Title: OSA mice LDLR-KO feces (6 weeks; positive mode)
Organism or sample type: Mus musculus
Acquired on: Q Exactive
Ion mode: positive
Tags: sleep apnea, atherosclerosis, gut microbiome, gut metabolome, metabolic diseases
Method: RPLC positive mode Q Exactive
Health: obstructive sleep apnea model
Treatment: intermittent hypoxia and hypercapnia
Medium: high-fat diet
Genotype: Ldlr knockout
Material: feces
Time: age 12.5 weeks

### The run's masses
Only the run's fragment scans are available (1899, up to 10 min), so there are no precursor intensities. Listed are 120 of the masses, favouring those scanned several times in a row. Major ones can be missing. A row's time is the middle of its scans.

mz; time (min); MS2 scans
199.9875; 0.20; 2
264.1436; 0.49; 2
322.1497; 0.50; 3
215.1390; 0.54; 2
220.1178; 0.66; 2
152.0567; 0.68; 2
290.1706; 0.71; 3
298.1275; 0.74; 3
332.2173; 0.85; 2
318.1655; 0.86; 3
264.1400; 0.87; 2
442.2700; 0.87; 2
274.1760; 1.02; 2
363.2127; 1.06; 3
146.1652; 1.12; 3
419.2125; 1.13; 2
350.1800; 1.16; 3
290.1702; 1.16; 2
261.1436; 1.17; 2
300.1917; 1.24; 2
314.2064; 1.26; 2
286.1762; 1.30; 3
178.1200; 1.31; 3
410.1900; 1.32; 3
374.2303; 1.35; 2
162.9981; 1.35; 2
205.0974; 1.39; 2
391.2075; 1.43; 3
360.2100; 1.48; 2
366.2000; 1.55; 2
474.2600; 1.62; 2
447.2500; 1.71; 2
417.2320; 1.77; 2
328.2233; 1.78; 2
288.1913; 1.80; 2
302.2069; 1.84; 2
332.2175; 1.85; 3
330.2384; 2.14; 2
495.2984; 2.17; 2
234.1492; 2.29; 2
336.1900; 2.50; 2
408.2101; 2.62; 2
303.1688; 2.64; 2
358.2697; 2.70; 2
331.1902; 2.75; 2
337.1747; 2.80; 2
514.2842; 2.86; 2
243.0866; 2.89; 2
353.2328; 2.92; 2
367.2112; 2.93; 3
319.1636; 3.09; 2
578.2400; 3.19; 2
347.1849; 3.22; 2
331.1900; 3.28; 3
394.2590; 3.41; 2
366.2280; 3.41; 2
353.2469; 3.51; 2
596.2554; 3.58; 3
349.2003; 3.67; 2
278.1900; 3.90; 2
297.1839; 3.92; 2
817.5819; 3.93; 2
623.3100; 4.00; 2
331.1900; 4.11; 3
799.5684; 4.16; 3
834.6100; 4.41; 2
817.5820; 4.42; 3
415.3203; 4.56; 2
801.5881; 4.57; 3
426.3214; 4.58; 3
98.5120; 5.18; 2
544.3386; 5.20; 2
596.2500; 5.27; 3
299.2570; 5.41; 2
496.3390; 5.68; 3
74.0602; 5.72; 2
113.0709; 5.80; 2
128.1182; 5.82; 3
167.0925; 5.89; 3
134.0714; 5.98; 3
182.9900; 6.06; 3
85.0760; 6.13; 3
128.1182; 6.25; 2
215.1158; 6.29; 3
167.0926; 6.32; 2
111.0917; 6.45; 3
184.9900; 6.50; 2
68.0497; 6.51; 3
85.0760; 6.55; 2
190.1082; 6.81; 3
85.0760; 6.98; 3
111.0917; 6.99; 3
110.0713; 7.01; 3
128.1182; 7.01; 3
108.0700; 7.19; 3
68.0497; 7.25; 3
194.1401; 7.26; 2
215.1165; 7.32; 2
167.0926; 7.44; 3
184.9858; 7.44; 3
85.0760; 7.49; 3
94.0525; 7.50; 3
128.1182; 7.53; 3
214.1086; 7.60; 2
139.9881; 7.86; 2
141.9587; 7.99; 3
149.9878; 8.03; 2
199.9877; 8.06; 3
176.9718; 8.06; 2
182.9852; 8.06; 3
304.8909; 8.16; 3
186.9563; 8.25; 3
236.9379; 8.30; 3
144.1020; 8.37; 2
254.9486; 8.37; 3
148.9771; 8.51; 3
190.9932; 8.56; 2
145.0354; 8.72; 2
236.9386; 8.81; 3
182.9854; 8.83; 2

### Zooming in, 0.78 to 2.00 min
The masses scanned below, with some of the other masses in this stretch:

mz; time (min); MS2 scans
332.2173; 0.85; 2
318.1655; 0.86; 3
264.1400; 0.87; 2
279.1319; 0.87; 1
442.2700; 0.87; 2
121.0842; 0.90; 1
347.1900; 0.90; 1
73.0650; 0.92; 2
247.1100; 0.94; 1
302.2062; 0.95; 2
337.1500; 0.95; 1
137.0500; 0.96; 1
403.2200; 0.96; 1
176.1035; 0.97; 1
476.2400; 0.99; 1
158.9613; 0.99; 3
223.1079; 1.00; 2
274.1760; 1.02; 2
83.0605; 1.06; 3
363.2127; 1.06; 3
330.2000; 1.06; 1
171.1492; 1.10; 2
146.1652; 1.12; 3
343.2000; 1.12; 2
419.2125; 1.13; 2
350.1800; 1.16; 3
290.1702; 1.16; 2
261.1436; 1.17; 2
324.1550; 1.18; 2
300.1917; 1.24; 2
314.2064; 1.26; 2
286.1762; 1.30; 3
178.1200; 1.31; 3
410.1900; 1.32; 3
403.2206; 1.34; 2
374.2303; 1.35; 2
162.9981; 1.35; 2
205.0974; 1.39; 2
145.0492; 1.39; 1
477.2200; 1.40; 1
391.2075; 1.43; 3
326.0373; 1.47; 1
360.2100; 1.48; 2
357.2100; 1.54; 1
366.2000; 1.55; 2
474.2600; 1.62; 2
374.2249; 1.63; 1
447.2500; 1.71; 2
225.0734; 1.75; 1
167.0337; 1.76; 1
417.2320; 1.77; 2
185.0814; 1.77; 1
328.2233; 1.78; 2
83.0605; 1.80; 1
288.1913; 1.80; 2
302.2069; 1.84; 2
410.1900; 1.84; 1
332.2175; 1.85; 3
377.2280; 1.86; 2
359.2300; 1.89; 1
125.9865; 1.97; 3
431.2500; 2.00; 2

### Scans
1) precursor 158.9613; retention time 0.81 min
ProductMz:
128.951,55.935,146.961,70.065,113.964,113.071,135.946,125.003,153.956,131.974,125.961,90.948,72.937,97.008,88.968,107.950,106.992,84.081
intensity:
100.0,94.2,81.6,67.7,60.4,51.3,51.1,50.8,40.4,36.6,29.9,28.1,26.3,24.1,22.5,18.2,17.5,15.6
Likely salt cluster ion.

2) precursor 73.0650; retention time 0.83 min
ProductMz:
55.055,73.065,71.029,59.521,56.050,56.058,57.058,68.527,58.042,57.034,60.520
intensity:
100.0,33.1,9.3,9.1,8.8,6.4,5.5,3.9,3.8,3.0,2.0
Mass differences fit H2O to 55.055. Likely formula C4H8O ([M+H]+, ion C4H9O+). Class: Organooxygen compounds.
Chance of each structure for C4H8O [M+H]+:
- 2-methylpropanal, CC(C)C=O 0.39
- Butanone, CCC(C)=O 0.11
- other 0.50

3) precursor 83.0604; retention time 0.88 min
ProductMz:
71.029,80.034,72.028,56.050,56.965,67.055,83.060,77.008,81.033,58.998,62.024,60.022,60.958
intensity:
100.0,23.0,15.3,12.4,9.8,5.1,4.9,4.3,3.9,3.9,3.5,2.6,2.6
Mass differences fit HCN to 56.050. Best ion formula, uncertain: C4H7N2+. This scan alone may not settle the call. Much of the strong signal is not assigned to this ion.

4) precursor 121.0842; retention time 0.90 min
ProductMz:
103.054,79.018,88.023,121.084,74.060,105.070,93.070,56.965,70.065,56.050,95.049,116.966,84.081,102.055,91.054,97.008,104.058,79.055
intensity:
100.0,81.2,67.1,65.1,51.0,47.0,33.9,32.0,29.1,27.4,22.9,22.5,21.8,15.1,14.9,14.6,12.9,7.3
Best ion formula, uncertain: C8H10N+. The selected precursor is its M+1 isotope peak.

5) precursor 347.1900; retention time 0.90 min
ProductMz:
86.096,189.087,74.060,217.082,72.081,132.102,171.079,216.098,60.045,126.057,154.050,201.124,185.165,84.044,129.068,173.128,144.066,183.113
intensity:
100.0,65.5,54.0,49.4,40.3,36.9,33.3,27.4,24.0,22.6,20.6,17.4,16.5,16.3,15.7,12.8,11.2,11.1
Likely formula C14H26N4O6 ([M+H]+, ion C14H27N4O6+).

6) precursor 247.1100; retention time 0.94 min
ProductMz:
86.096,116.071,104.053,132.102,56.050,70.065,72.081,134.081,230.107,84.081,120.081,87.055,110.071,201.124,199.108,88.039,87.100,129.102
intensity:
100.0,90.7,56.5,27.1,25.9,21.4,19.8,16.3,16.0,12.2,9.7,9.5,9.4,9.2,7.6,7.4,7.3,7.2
[M+H]+ of C10H18N2O3S; probably Methionylproline, CSCCC(N)C(=O)N1CCCC1C(=O)O or a near isomer.

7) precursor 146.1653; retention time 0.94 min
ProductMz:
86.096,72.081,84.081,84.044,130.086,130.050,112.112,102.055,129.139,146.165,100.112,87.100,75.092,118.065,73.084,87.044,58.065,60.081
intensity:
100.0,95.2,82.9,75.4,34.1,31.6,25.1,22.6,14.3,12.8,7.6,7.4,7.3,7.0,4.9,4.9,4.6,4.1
Mass differences fit NH3 to 129.139. [M+H]+ of C7H19N3, probably spermidine, NCCCCNCCCN. Much of the strong signal is not assigned to this ion.

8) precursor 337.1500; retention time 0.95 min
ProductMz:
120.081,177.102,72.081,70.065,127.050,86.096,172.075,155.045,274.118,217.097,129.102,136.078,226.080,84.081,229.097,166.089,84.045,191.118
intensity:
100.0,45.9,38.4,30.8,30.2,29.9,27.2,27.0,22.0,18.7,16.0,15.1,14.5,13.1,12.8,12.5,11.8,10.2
Tentatively Gly-Asn-Phe, NCC(=O)NC(CC(N)=O)C(=O)NC(Cc1ccccc1)C(=O)O or a related isomer (C15H20N4O5, [M+H]+).

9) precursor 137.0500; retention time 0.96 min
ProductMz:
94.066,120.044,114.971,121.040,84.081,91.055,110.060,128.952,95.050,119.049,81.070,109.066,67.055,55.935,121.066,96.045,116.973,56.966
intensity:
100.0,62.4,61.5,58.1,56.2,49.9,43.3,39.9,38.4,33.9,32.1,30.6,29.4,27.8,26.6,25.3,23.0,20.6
By mass alone: 96.045 C5H6NO+, 95.050 C6H7O+, 91.055 C7H7+. Commonly read as 91.055 (benzyl or tropylium), though other structures fit.

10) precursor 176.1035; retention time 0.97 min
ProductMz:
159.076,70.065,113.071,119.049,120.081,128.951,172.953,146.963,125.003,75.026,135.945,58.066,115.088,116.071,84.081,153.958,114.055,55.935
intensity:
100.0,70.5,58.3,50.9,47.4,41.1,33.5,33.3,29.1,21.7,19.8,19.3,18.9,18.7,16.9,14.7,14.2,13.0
Mass differences fit NH3 to 159.076. Likely formula C6H13N3O3 ([M+H]+, ion C6H14N3O3+).

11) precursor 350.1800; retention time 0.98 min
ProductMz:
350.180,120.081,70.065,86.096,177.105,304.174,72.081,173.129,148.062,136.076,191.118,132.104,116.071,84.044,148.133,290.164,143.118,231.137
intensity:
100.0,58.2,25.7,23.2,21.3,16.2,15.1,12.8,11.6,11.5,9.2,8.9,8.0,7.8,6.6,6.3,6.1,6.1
Mass differences fit CH2O2 to 304.174. Best ion formula, uncertain: C15H28NO8+. This scan alone may not settle the call.

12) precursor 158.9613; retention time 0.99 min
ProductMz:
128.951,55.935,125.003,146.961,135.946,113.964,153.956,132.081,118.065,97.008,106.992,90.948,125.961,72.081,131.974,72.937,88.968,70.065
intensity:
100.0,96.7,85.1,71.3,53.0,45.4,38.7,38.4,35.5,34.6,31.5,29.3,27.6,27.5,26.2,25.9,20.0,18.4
Likely inorganic or metal-containing ion.

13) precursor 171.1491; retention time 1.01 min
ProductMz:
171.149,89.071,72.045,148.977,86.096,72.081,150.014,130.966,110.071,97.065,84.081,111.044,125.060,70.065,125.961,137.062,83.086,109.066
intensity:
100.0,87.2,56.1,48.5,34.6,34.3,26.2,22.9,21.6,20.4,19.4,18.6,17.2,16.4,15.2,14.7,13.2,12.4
Likely formula C9H18N2O ([M+H]+, ion C9H19N2O+).

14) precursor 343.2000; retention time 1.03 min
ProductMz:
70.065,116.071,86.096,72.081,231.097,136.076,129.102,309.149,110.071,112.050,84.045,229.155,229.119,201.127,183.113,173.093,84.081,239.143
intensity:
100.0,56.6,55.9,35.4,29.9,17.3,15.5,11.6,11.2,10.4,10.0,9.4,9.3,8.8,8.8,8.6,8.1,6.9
Tentatively Leu-Asn-Pro, CC(C)CC(N)C(=O)NC(CC(N)=O)C(=O)N1CCCC1C(=O)O or a related isomer (C15H26N4O5, [M+H]+).
Chance of each structure for C15H26N4O5 [M+H]+:
- Leu-Asn-Pro, CC(C)CC(N)C(=O)NC(CC(N)=O)C(=O)N1CCCC1C(=O)O 0.38
- Ile-Asn-Pro, CCC(C)C(N)C(=O)NC(CC(N)=O)C(=O)N1CCCC1C(=O)O 0.07
- other 0.55

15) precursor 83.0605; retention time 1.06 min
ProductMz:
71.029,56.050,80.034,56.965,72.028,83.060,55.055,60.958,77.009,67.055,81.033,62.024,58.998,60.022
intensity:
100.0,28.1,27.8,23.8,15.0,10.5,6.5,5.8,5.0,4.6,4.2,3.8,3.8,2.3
Mass differences fit HCN to 56.050. Best ion formula, uncertain: C4H7N2+. This scan alone may not settle the call. Much of the strong signal is not assigned to this ion.

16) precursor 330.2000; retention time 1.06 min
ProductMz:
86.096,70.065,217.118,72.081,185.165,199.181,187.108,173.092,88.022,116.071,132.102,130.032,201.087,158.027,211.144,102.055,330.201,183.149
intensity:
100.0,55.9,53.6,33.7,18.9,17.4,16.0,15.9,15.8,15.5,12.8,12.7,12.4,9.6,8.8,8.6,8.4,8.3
Likely formula C15H27N3O5 ([M+H]+, ion C15H28N3O5+).

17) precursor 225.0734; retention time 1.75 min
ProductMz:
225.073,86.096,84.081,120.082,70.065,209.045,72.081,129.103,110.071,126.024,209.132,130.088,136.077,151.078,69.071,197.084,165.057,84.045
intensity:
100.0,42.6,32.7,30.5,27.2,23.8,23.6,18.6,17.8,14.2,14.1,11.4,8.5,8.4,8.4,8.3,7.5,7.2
Best ion formula, uncertain: C6H13N2O7+. Possibly formed in the source.

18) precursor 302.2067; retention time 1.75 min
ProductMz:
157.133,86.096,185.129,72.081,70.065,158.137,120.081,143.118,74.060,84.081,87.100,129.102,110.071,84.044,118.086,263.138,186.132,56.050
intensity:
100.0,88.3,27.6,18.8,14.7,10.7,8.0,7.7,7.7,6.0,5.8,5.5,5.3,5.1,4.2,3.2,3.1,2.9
Tentatively Ala-Ile-Val, CCC(C)C(NC(=O)C(C)N)C(=O)NC(C(=O)O)C(C)C or a related isomer (C14H27N3O4, [M+H]+).

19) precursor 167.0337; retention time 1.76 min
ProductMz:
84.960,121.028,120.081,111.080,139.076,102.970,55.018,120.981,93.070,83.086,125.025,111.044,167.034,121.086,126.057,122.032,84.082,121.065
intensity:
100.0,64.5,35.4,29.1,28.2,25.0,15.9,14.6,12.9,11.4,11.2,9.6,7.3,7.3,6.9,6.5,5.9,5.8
Mass differences fit CH2O2 to 121.028. By mass alone: 55.018 C3H3O+.

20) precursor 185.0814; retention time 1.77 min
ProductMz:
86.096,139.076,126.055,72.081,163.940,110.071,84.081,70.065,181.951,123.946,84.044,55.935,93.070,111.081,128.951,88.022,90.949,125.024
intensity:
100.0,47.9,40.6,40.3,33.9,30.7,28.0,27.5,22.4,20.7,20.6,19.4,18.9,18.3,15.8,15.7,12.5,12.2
Mass differences fit CH2O2 to 139.076, C2H2O3 to 111.081. By mass alone: 93.070 C7H9+.

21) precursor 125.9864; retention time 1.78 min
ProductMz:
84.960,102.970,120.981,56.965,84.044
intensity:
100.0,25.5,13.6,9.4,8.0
Reads as calcium adduct ion (CaC3H4NO2+).

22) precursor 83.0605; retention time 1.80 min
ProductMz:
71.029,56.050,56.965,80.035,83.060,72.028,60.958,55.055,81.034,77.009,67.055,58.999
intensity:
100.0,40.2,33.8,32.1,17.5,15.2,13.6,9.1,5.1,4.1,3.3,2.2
Mass differences fit HCN to 56.050. Best ion formula, uncertain: C4H7N2+. The call may need more than this one scan. Much of the strong signal is not assigned to this ion.

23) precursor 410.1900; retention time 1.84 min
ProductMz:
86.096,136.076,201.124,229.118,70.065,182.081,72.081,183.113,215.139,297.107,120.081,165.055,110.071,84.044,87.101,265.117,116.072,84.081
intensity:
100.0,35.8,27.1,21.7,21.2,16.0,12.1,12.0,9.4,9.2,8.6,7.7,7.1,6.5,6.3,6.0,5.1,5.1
Tentatively Ile-Asp-Tyr, CCC(C)C(N)C(=O)NC(CC(=O)O)C(=O)NC(Cc1ccc(O)cc1)C(=O)O or a related isomer (C19H27N3O7, [M+H]+).
Chance of each structure for C19H27N3O7 [M+H]+:
- Ile-Asp-Tyr, CCC(C)C(N)C(=O)NC(CC(=O)O)C(=O)NC(Cc1ccc(O)cc1)C(=O)O 0.37
- Leu-Asp-Tyr, CC(C)CC(N)C(=O)NC(CC(=O)O)C(=O)NC(Cc1ccc(O)cc1)C(=O)O 0.08
- other 0.55

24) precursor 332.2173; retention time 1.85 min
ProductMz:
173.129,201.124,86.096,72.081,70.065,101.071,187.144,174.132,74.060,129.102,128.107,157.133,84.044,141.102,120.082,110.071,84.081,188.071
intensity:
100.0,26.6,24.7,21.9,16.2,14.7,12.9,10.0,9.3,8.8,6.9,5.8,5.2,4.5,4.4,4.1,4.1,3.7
Likely formula C15H29N3O5 ([M+H]+, ion C15H30N3O5+).
Chance of each structure for C15H29N3O5 [M+H]+:
- Thr-Val-Leu, CC(C)CC(NC(=O)C(NC(=O)C(N)C(C)O)C(C)C)C(=O)O 0.20
- Thr-Val-Ile, CCC(C)C(NC(=O)C(NC(=O)C(N)C(C)O)C(C)C)C(=O)O 0.14
- other 0.66

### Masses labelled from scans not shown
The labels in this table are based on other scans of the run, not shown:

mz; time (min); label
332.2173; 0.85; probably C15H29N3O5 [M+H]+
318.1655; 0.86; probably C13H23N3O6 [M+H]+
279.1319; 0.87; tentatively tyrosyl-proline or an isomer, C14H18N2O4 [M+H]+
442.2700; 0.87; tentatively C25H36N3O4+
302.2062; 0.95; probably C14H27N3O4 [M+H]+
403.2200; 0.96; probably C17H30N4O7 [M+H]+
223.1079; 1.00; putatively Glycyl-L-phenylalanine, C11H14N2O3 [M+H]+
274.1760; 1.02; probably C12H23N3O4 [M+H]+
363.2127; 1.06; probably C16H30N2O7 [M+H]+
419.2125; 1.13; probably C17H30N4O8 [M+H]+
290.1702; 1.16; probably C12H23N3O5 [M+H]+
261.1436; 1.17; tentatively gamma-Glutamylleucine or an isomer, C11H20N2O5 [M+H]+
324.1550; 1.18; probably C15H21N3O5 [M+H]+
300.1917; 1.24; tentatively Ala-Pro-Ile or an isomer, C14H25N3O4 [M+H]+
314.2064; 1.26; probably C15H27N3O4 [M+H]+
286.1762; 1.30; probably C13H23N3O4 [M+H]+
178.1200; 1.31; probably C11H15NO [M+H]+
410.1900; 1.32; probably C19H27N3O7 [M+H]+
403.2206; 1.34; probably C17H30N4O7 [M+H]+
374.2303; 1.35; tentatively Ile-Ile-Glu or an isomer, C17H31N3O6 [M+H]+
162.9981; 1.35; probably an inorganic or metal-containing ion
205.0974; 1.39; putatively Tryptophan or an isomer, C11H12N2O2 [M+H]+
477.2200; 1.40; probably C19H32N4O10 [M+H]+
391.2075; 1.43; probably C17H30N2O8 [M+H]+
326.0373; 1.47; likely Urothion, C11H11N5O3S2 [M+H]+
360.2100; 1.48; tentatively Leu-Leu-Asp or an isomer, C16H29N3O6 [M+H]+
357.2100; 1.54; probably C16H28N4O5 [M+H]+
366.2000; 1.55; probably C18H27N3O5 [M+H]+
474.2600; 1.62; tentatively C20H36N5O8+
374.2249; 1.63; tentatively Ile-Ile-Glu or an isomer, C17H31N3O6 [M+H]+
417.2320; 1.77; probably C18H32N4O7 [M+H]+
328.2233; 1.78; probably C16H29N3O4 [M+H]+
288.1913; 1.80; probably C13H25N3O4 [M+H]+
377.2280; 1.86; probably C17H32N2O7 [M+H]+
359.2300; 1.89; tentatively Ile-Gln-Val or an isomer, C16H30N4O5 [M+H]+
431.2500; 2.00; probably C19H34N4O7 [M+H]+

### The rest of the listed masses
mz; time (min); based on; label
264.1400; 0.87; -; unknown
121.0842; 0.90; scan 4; perhaps an isotope peak of C8H10N+
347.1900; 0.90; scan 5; probably C14H26N4O6 [M+H]+
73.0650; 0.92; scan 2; probably C4H8O [M+H]+
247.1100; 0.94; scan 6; likely Methionylproline or an isomer, C10H18N2O3S [M+H]+
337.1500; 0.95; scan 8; tentatively Gly-Asn-Phe or an isomer, C15H20N4O5 [M+H]+
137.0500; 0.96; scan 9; unknown
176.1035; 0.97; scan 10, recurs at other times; probably C6H13N3O3 [M+H]+ (perhaps background, or a peak's tail)
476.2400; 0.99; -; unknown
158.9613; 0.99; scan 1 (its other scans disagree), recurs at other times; probably a salt cluster ion (perhaps background, or a peak's tail)
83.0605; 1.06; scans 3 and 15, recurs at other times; tentatively C4H7N2+ (the spectrum may be mixed) (perhaps background, or a peak's tail)
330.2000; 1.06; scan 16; probably C15H27N3O5 [M+H]+
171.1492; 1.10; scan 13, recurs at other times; probably C9H18N2O [M+H]+ (perhaps background, or a peak's tail)
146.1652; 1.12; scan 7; likely spermidine, C7H19N3 [M+H]+ (the spectrum may be mixed)
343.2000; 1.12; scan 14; tentatively Leu-Asn-Pro or an isomer, C15H26N4O5 [M+H]+
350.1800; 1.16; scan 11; tentatively C15H28NO8+
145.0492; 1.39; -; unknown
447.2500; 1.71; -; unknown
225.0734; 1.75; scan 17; tentatively C6H13N2O7+
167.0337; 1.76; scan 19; unknown
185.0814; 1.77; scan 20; unknown
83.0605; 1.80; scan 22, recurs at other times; tentatively C4H7N2+ (the spectrum may be mixed) (perhaps background, or a peak's tail)
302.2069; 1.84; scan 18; tentatively Ala-Ile-Val or an isomer, C14H27N3O4 [M+H]+
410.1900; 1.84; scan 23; tentatively Ile-Asp-Tyr or an isomer, C19H27N3O7 [M+H]+
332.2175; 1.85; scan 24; probably C15H29N3O5 [M+H]+
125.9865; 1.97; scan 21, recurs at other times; probably a calcium adduct ion (perhaps background, or a peak's tail)